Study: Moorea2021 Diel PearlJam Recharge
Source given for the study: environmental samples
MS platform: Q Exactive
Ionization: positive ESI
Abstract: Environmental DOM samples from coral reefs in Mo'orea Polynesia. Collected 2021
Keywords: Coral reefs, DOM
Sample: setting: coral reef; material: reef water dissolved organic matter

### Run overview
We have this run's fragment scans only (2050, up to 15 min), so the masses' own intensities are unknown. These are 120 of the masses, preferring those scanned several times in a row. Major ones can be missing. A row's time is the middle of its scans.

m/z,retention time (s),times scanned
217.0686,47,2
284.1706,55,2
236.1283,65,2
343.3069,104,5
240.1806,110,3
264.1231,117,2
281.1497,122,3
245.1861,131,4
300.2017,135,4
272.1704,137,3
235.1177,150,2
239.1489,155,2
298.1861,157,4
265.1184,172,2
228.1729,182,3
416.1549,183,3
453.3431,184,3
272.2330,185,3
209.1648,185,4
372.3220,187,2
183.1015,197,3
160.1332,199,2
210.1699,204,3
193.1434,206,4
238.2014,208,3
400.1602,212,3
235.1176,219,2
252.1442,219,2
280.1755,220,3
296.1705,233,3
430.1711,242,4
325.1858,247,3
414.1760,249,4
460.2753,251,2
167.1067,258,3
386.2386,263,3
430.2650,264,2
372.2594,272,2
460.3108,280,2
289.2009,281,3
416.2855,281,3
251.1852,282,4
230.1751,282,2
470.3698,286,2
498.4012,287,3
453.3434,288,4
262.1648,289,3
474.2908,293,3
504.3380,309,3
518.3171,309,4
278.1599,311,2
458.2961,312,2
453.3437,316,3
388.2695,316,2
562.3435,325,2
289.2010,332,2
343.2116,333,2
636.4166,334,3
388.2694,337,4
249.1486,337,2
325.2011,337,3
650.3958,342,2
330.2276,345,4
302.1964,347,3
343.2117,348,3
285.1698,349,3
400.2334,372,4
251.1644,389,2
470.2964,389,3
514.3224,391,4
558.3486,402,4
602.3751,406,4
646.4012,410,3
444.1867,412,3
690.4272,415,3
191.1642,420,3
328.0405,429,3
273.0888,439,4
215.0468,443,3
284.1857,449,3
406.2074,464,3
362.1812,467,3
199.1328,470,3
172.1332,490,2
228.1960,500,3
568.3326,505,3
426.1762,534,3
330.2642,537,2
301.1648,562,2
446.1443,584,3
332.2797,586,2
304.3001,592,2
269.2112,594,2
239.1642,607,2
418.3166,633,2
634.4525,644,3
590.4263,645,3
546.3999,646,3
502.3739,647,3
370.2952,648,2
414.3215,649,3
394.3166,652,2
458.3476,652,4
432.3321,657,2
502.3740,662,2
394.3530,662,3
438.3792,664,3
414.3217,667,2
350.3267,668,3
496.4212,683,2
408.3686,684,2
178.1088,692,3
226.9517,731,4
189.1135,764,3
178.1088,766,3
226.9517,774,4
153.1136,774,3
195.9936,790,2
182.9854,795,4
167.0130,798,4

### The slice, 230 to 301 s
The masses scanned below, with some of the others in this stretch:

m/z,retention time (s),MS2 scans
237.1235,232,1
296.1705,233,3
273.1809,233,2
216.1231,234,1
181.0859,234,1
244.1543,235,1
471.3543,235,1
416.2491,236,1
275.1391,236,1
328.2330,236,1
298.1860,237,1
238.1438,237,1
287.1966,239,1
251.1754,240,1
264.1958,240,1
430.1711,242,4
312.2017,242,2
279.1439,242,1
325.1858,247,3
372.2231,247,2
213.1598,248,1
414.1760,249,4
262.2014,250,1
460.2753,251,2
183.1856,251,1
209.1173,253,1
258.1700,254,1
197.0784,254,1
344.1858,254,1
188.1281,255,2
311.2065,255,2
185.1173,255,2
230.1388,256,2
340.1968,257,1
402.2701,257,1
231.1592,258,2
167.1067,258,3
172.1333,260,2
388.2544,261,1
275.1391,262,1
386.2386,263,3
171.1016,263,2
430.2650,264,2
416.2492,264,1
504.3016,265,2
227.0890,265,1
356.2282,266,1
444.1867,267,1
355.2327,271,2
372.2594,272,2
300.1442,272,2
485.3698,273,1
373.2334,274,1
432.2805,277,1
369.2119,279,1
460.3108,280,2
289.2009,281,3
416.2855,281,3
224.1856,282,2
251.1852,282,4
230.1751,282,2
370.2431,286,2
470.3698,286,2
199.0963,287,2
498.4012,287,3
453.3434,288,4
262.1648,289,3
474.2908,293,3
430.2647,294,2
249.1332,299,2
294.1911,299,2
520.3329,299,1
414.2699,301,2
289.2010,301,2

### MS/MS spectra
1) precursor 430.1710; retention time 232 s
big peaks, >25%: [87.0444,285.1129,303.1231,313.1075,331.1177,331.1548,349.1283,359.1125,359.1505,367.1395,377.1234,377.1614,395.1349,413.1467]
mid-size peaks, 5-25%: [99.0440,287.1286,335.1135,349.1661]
Likely formula C19H24O10 ([M+NH4]+, ion C19H28NO10+).
Peaks:
395.1349: C19H23O9+ loss of H2O + NH3
377.1234: C19H21O8+ loss of 2 H2O + NH3
367.1395: C18H23O8+ loss of CH5NO2
359.1125: C19H19O7+
349.1283: C18H21O7+
335.1135: C17H19O7+
331.1177: C18H19O6+
313.1075: C18H17O5+
303.1231: C17H19O5+
287.1286: C17H19O4+
285.1129: C17H17O4+
99.0440: C5H7O2+
87.0444: C4H7O2+

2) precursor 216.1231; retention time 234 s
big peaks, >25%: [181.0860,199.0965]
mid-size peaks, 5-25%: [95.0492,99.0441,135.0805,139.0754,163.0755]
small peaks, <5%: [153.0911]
Ion formula C10H18NO4+; adduct and structure open.
Peaks:
199.0965: C10H15O4+ loss of NH3
181.0860: C10H13O3+ loss of H2O + NH3
163.0755: C10H11O2+ loss of 2 H2O + NH3
153.0911: C9H13O2+ loss of CH5NO2
139.0754: C8H11O2+ loss of C2H7NO2
135.0805: C9H11O+
99.0441: C5H7O2+ loss of C5H11NO2
95.0492: C6H7O+ loss of C4H11NO3

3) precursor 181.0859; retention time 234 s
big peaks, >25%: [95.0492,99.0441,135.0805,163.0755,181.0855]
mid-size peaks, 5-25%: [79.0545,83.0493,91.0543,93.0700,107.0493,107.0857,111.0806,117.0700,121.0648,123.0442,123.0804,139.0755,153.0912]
Ion formula C10H13O3+; adduct and structure open. May be an in-source fragment.
Peaks:
181.0855: precursor
163.0755: C10H11O2+ loss of H2O
153.0912: C9H13O2+ loss of CO
139.0755: C8H11O2+ loss of C2H2O
135.0805: C9H11O+ loss of CH2O2
123.0804: C8H11O+ loss of C2H2O2
123.0442: C7H7O2+ loss of C3H6O
121.0648: C8H9O+ loss of C2H4O2
117.0700: C9H9+ loss of CH2O2 + H2O
111.0806: C7H11O+ loss of C3H2O2
107.0857: C8H11+ loss of C2H2O3
107.0493: C7H7O+ loss of C3H6O2
99.0441: C5H7O2+ loss of C5H6O
95.0492: C6H7O+ loss of C4H6O2
93.0700: C7H9+ loss of C3H4O3
91.0543: C7H7+ loss of C3H6O3
83.0493: C5H7O+ loss of C5H6O2
79.0545: C6H7+ loss of C4H6O3

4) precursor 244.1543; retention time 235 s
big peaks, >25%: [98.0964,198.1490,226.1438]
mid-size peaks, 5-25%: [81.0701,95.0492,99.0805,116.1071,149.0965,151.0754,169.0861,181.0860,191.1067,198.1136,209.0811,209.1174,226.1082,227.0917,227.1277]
Ion formula C12H22NO4+; adduct and structure open.
Peaks:
227.1277: C12H19O4+ loss of NH3
226.1438: C12H20NO3+ loss of H2O
209.1174: C12H17O3+ loss of H2O + NH3
198.1490: C11H20NO2+ loss of CH2O2
198.1136: C10H16NO3+ loss of C2H6O
191.1067: C12H15O2+ loss of 2 H2O + NH3
181.0860: C10H13O3+
169.0861: C9H13O3+ loss of C3H9NO
151.0754: C9H11O2+
149.0965: C10H13O+
116.1071: C6H14NO+ loss of C6H8O3
99.0805: C6H11O+ loss of C6H11NO3
98.0964: C6H12N+ loss of C6H10O4
95.0492: C6H7O+ loss of C6H15NO3
81.0701: C6H9+ loss of C6H13NO4

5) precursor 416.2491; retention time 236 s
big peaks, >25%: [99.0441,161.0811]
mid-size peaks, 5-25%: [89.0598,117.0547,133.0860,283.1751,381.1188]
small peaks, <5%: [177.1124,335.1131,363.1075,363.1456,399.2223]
Likely formula C17H34O10 ([M+NH4]+, ion C17H38NO10+).
Peaks:
399.2223: C17H35O10+ loss of NH3
283.1751: C12H27O7+ loss of C5H11NO3
177.1124: C8H17O4+
161.0811: C7H13O4+
133.0860: C6H13O3+
117.0547: C5H9O3+
99.0441: C5H7O2+
89.0598: C4H9O2+

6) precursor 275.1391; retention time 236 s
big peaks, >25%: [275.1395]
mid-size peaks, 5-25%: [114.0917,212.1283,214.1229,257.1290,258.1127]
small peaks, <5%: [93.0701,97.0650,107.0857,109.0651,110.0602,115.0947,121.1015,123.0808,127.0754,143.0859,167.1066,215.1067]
Ion formula C15H19N2O3+; adduct and structure open.
Peaks:
275.1395: precursor
258.1127: C15H16NO3+ loss of NH3
257.1290: C15H17N2O2+ loss of H2O
215.1067: C14H15O2+ loss of CH4N2O
214.1229: C14H16NO+ loss of CH3NO2
167.1066: C10H15O2+ loss of C5H4N2O
143.0859: C11H11+ loss of C4H8N2O3
127.0754: C7H11O2+ loss of C8H8N2O
123.0808: C8H11O+ loss of C7H8N2O2
121.1015: C9H13+ loss of C6H6N2O3
114.0917: C6H12NO+ loss of C9H7NO2
110.0602: C6H8NO+ loss of C9H11NO2
109.0651: C7H9O+ loss of C8H10N2O2
107.0857: C8H11+ loss of C7H8N2O3
97.0650: C6H9O+ loss of C9H10N2O2
93.0701: C7H9+ loss of C8H10N2O3

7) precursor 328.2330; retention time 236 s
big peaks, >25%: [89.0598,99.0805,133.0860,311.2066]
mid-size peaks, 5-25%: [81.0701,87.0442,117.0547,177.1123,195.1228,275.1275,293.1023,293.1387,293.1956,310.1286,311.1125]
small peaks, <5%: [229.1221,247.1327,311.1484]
Likely formula C14H30O7 ([M+NH4]+, ion C14H34NO7+).
Peaks:
311.2066: C14H31O7+ loss of NH3
293.1956: C14H29O6+ loss of H2O + NH3
195.1228: C8H19O5+ loss of C6H15NO2
177.1123: C8H17O4+
133.0860: C6H13O3+
117.0547: C5H9O3+
99.0805: C6H11O+
89.0598: C4H9O2+
87.0442: C4H7O2+
81.0701: C6H9+

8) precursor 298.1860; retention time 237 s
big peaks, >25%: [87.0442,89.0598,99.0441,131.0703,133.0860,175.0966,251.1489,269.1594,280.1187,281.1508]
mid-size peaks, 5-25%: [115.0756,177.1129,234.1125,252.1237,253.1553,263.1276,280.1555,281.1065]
Likely formula C12H24O7 ([M+NH4]+, ion C12H28NO7+).
Peaks:
269.1594: C11H25O7+ loss of CH3N
251.1489: C11H23O6+ loss of CH5NO
177.1129: C8H17O4+ loss of C4H11NO3
133.0860: C6H13O3+ loss of C6H15NO4
131.0703: C6H11O3+
115.0756: C6H11O2+
99.0441: C5H7O2+
89.0598: C4H9O2+
87.0442: C4H7O2+

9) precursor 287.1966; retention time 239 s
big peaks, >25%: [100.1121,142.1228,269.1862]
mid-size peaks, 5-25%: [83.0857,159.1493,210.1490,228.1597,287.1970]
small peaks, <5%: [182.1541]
Likely formula C14H26N2O4 ([M+H]+, ion C14H27N2O4+).
Peaks:
287.1970: precursor
269.1862: C14H25N2O3+ loss of H2O
228.1597: C12H22NO3+ loss of C2H5NO
210.1490: C12H20NO2+ loss of C2H7NO2
182.1541: C11H20NO+ loss of C3H7NO3
159.1493: C8H19N2O+ loss of C6H8O3
142.1228: C8H16NO+ loss of C6H11NO3
100.1121: C6H14N+ loss of C8H13NO4
83.0857: C6H11+
Structure candidates for C14H26N2O4 [M+H]+, most likely first:
CC(=O)NCCCCCCNC(=O)CCCCC(=O)O (in silico): 17%
none of these: 83%

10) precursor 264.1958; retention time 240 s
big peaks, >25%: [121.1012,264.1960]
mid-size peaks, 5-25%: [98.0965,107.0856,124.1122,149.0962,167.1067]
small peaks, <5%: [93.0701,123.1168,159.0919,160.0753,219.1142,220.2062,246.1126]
Ion formula C16H26NO2+; adduct and structure open.
Peaks:
264.1960: precursor
220.2062: C15H26N+ loss of CO2
167.1067: C10H15O2+ loss of C6H11N
149.0962: C10H13O+ loss of C6H13NO
124.1122: C8H14N+ loss of C8H12O2
123.1168: C9H15+ loss of C7H11NO2
121.1012: C9H13+ loss of C7H13NO2
107.0856: C8H11+ loss of C8H15NO2
98.0965: C6H12N+ loss of C10H14O2
93.0701: C7H9+ loss of C9H17NO2

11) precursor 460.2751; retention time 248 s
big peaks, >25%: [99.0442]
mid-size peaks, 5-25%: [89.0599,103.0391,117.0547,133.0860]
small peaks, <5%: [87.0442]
Likely formula C19H38O11 ([M+NH4]+, ion C19H42NO11+).
Peaks:
133.0860: C6H13O3+
117.0547: C5H9O3+
103.0391: C4H7O3+
99.0442: C5H7O2+
89.0599: C4H9O2+
87.0442: C4H7O2+

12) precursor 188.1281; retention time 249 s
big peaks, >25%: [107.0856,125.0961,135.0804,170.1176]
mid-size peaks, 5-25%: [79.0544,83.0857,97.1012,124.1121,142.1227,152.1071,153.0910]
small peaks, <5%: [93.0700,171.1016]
[M+H]+ of C9H17NO3; best candidate, uncertain: 9-amino-9-oxononanoic acid, NC(=O)CCCCCCCC(=O)O.
Peaks:
171.1016: C9H15O3+ loss of NH3
170.1176: C9H16NO2+ loss of H2O
153.0910: C9H13O2+ loss of H2O + NH3
152.1071: C9H14NO+ loss of 2 H2O
142.1227: C8H16NO+ loss of CH2O2
135.0804: C9H11O+ loss of 2 H2O + NH3
125.0961: C8H13O+ loss of CH5NO2
124.1121: C8H14N+ loss of CH2O2 + H2O
107.0856: C8H11+
97.1012: C7H13+ loss of C2H5NO3
93.0700: C7H9+
83.0857: C6H11+ loss of C3H7NO3
79.0544: C6H7+
Structure candidates for C9H17NO3 [M+H]+, most likely first:
9-amino-9-oxononanoic acid, NC(=O)CCCCCCCC(=O)O: 53%
8-amino-7-oxononanoic acid, CC(N)C(=O)CCCCCC(=O)O: 7%
8-amino-2-methyl-8-oxooctanoic acid, CC(CCCCCC(N)=O)C(=O)O: 5%
none of these: 35%

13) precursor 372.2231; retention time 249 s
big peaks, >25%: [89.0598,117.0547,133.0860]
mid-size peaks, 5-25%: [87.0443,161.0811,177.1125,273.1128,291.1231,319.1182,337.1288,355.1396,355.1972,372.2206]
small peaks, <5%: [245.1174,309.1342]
[M+NH4]+ of C15H30O9; a weak lead is COC(=O)COCCOCCOCCOCCOCCOCCO or something close to it. Likely class: Carboxylic acids and derivatives.
Peaks:
372.2206: precursor
355.1972: C15H31O9+ loss of NH3
177.1125: C8H17O4+ loss of C7H17NO5
161.0811: C7H13O4+
133.0860: C6H13O3+
117.0547: C5H9O3+
89.0598: C4H9O2+
87.0443: C4H7O2+
Structure candidates for C15H30O9 [M+NH4]+, most likely first:
COC(=O)COCCOCCOCCOCCOCCOCCO: 17%
O=C(O)CCOCCOCCOCCOCCOCCOCCO: 4%
none of these: 79%

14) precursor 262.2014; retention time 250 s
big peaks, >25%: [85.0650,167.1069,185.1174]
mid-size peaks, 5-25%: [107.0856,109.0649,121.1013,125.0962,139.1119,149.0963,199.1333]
Likely formula C13H24O4 ([M+NH4]+, ion C13H28NO4+).
Peaks:
199.1333: C11H19O3+
185.1174: C10H17O3+
167.1069: C10H15O2+
149.0963: C10H13O+
139.1119: C9H15O+
125.0962: C8H13O+
121.1013: C9H13+
109.0649: C7H9O+
107.0856: C8H11+
85.0650: C5H9O+ loss of C8H19NO3

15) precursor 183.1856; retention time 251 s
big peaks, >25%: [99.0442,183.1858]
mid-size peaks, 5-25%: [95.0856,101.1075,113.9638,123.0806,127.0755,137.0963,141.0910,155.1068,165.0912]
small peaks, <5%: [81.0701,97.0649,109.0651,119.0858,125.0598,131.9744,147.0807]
Likely formula C11H22N2 ([M+H]+, ion C11H23N2+).

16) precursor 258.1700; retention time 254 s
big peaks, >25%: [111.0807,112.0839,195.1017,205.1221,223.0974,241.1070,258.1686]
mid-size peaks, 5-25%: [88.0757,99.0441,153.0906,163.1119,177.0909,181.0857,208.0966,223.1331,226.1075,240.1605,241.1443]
Mass differences fit NH3 to 241.1443, H2O to 240.1605, H2O + NH3 to 223.1331. Small ions: 111.0807 C7H11O+, 99.0441 C5H7O2+, 88.0757 C4H10NO+. Formula: undetermined. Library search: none.

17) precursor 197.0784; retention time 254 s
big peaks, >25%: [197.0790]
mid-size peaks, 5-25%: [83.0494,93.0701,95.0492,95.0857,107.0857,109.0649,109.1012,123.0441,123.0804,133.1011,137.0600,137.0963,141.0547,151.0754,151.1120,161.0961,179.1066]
Tentative composition C8H14NaO4+. A better scan would help confirm this.
Peaks:
197.0790: precursor
141.0547: C7H9O3+
137.0600: C8H9O2+
123.0804: C8H11O+
123.0441: C7H7O2+
109.0649: C7H9O+
95.0857: C7H11+ loss of CH3NaO4
95.0492: C6H7O+
93.0701: C7H9+
83.0494: C5H7O+ loss of C3H7NaO3

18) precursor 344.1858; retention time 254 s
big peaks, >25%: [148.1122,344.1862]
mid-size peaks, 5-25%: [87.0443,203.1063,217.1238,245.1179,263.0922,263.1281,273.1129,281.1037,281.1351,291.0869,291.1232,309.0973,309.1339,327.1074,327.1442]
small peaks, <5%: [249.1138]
Tentative composition C20H26NO4+.

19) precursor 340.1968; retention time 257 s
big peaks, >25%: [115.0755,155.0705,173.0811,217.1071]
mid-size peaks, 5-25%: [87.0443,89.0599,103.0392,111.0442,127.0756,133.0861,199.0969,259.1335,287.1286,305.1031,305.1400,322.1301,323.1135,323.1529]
Ion formula C14H30NO8+; adduct and structure open. Likely class: Fatty Acyls.
Peaks:
173.0811: C8H13O4+
155.0705: C8H11O3+
133.0861: C6H13O3+
127.0756: C7H11O2+
115.0755: C6H11O2+
111.0442: C6H7O2+
103.0392: C4H7O3+
89.0599: C4H9O2+
87.0443: C4H7O2+

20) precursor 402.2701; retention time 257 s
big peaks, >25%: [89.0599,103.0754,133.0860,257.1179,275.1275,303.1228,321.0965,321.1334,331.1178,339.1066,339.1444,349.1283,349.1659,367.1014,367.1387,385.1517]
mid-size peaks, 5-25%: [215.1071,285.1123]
Likely formula C17H36O9 ([M+NH4]+, ion C17H40NO9+). Some main peaks are unassigned, so the spectrum may be mixed.

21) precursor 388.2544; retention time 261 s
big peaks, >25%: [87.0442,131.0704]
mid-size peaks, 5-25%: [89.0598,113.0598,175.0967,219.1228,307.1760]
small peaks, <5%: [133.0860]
[M+NH4]+ of C16H34O9; best candidate, uncertain: Octaethylene glycol, OCCOCCOCCOCCOCCOCCOCCOCCO. Likely class: Organooxygen compounds.
Peaks:
307.1760: C14H27O7+
175.0967: C8H15O4+
133.0860: C6H13O3+
131.0704: C6H11O3+
113.0598: C6H9O2+
89.0598: C4H9O2+
87.0442: C4H7O2+
Structure candidates for C16H34O9 [M+NH4]+, most likely first:
Octaethylene glycol, OCCOCCOCCOCCOCCOCCOCCOCCO: 66%
none of these: 34%

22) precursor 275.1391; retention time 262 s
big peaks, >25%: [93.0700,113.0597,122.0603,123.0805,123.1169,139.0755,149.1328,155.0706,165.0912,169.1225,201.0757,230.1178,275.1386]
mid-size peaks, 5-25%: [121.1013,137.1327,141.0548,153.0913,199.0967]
Tentative composition C15H19N2O3+.
Peaks:
275.1386: precursor
230.1178: C14H16NO2+ loss of CH3NO
165.0912: C10H13O2+ loss of C5H6N2O
155.0706: C8H11O3+ loss of C7H8N2
153.0913: C9H13O2+ loss of C6H6N2O
149.1328: C11H17+ loss of C4H2N2O3
141.0548: C7H9O3+ loss of C8H10N2
139.0755: C8H11O2+ loss of C7H8N2O
123.1169: C9H15+ loss of C6H4N2O3
123.0805: C8H11O+ loss of C7H8N2O2
122.0603: C7H8NO+ loss of C8H11NO2
121.1013: C9H13+ loss of C6H6N2O3
113.0597: C6H9O2+ loss of C9H10N2O
93.0700: C7H9+ loss of C8H10N2O3

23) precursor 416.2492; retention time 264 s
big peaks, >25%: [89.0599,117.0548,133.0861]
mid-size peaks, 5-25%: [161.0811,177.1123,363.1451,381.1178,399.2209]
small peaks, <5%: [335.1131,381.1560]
[M+NH4]+ of C17H34O10; a weak lead is COC(=O)COCCOCCOCCOCCOCCOCCOCCO or something close to it. Likely class: Carboxylic acids and derivatives.
Peaks:
177.1123: C8H17O4+
161.0811: C7H13O4+
133.0861: C6H13O3+
117.0548: C5H9O3+
89.0599: C4H9O2+
Structure candidates for C17H34O10 [M+NH4]+, most likely first:
COC(=O)COCCOCCOCCOCCOCCOCCOCCO: 38%
none of these: 62%

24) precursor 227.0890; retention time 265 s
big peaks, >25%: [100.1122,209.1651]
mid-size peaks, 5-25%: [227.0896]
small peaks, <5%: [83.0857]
Ion formula C9H16NaO5+; adduct and structure open. This ion alone may not settle the call. Some main peaks are unassigned, so the spectrum may be mixed.

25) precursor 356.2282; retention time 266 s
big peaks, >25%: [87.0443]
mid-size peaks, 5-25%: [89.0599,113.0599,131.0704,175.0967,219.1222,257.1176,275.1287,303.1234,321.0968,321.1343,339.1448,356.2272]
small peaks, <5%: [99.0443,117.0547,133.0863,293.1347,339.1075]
Likely formula C15H30O8 ([M+NH4]+, ion C15H34NO8+).
Peaks:
356.2272: precursor
175.0967: C8H15O4+
133.0863: C6H13O3+
131.0704: C6H11O3+
117.0547: C5H9O3+
113.0599: C6H9O2+
99.0443: C5H7O2+
89.0599: C4H9O2+
87.0443: C4H7O2+

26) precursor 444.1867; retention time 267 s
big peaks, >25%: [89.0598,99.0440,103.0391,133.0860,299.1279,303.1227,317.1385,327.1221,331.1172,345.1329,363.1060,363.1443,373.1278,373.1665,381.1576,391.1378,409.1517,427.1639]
Likely formula C20H26O10 ([M+NH4]+, ion C20H30NO10+).
Peaks:
391.1378: C20H23O8+ loss of 2 H2O + NH3
373.1278: C20H21O7+
363.1443: C19H23O7+
345.1329: C19H21O6+
331.1172: C18H19O6+
327.1221: C19H19O5+
317.1385: C18H21O5+
303.1227: C17H19O5+
299.1279: C18H19O4+
133.0860: C6H13O3+
103.0391: C4H7O3+
99.0440: C5H7O2+
89.0598: C4H9O2+

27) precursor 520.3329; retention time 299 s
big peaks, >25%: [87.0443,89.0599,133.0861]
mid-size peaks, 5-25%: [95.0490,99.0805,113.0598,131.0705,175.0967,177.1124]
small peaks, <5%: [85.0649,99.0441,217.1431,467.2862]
Likely undecaethylene glycol, OCCOCCOCCOCCOCCOCCOCCOCCOCCOCCOCCO or a close isomer (C22H46O12, [M+NH4]+). Likely class: Organooxygen compounds.
Peaks:
467.2862: C22H43O10+ loss of 2 H2O + NH3
217.1431: C11H21O4+
177.1124: C8H17O4+
175.0967: C8H15O4+
133.0861: C6H13O3+
131.0705: C6H11O3+
113.0598: C6H9O2+
99.0805: C6H11O+
99.0441: C5H7O2+
95.0490: C6H7O+
89.0599: C4H9O2+
87.0443: C4H7O2+
85.0649: C5H9O+
Structure candidates for C22H46O12 [M+NH4]+, most likely first:
undecaethylene glycol, OCCOCCOCCOCCOCCOCCOCCOCCOCCOCCOCCO: 18%
none of these: 82%

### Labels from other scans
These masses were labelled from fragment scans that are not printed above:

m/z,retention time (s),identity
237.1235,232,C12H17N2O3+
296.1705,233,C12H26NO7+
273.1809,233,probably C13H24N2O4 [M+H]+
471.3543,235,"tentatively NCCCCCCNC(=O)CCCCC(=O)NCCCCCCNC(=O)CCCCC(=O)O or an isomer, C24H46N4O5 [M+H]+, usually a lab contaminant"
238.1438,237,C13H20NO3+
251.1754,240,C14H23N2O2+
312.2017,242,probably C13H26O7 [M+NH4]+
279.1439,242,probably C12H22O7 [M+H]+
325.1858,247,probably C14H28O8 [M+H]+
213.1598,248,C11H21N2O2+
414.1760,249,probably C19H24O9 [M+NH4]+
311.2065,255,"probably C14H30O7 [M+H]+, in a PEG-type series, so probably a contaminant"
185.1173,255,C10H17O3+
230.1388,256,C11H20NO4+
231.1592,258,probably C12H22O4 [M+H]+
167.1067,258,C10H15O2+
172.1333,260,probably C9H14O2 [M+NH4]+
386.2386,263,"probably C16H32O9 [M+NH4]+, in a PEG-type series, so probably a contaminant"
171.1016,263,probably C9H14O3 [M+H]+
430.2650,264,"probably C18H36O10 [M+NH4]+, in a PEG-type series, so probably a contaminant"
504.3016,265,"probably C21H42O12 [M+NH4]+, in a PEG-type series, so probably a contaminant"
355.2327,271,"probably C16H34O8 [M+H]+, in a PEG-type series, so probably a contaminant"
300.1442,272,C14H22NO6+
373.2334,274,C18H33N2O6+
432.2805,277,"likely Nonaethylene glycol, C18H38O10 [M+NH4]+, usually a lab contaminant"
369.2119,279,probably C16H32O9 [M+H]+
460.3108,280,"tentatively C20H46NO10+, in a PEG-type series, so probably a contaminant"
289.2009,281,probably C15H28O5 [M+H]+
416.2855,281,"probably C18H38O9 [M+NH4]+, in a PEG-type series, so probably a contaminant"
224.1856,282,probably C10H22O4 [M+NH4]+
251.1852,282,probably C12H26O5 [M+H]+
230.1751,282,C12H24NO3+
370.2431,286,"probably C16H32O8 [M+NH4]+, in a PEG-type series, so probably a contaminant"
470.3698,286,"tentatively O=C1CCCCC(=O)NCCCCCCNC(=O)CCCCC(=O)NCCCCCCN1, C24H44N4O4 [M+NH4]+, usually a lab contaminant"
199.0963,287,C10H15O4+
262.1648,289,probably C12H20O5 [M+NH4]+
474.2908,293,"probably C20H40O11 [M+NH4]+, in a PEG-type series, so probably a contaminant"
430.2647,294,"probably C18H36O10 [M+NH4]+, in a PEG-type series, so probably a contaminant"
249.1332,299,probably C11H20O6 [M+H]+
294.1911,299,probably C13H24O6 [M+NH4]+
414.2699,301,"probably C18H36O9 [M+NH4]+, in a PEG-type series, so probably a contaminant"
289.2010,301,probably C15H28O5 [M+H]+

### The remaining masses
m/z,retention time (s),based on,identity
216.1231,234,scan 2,C10H18NO4+
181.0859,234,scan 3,C10H13O3+
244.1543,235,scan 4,C12H22NO4+
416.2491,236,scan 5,"probably C17H34O10 [M+NH4]+, in a PEG-type series, so probably a contaminant"
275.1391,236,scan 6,C15H19N2O3+
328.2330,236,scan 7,"probably C14H30O7 [M+NH4]+, in a PEG-type series, so probably a contaminant"
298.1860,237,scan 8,"probably C12H24O7 [M+NH4]+, in a PEG-type series, so probably a contaminant"
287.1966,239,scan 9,probably C14H26N2O4 [M+H]+
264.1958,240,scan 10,C16H26NO2+
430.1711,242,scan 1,probably C19H24O10 [M+NH4]+
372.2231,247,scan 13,"tentatively COC(=O)COCCOCCOCCOCCOCCOCCO or an isomer, C15H30O9 [M+NH4]+, usually a lab contaminant"
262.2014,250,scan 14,probably C13H24O4 [M+NH4]+
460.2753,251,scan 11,"probably C19H38O11 [M+NH4]+, in a PEG-type series, so probably a contaminant"
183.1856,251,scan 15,probably C11H22N2 [M+H]+
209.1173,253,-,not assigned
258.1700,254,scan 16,not assigned
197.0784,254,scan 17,tentatively C8H14NaO4+
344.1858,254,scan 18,tentatively C20H26NO4+
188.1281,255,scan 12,"tentatively 9-amino-9-oxononanoic acid, C9H17NO3 [M+H]+"
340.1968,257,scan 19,C14H30NO8+
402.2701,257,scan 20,probably C17H36O9 [M+NH4]+ (the spectrum may be mixed)
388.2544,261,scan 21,"tentatively Octaethylene glycol, C16H34O9 [M+NH4]+, usually a lab contaminant"
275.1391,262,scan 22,tentatively C15H19N2O3+
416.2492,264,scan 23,"tentatively COC(=O)COCCOCCOCCOCCOCCOCCOCCO or an isomer, C17H34O10 [M+NH4]+, usually a lab contaminant"
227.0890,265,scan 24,probably C9H16NaO5+ (the spectrum may be mixed)
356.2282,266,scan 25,probably C15H30O8 [M+NH4]+
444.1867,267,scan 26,probably C20H26O10 [M+NH4]+
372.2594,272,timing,"probably [M+NH4]+ of the molecule that gives 355.2327 (C16H34O8), in a PEG-type series, so probably a contaminant"
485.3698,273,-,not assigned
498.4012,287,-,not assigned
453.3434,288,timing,"probably [M+H]+ of the molecule that gives 470.3698 (tentatively O=C1CCCCC(=O)NCCCCCCNC(=O)CCCCC(=O)NCCCCCCN1), usually a lab contaminant"
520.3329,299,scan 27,"likely undecaethylene glycol or an isomer, C22H46O12 [M+NH4]+, usually a lab contaminant"

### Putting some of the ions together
- At 271 s, 2 masses probably come from one molecule, C16H34O8, in a PEG-type series, so probably a contaminant: 355.2327 [M+H]+ and 372.2594 [M+NH4]+.
- At 286 s, 2 masses probably come from one molecule, tentatively O=C1CCCCC(=O)NCCCCCCNC(=O)CCCCC(=O)NCCCCCCN1 (C24H44N4O4), usually a lab contaminant: 470.3698 [M+NH4]+ and 453.3434 [M+H]+.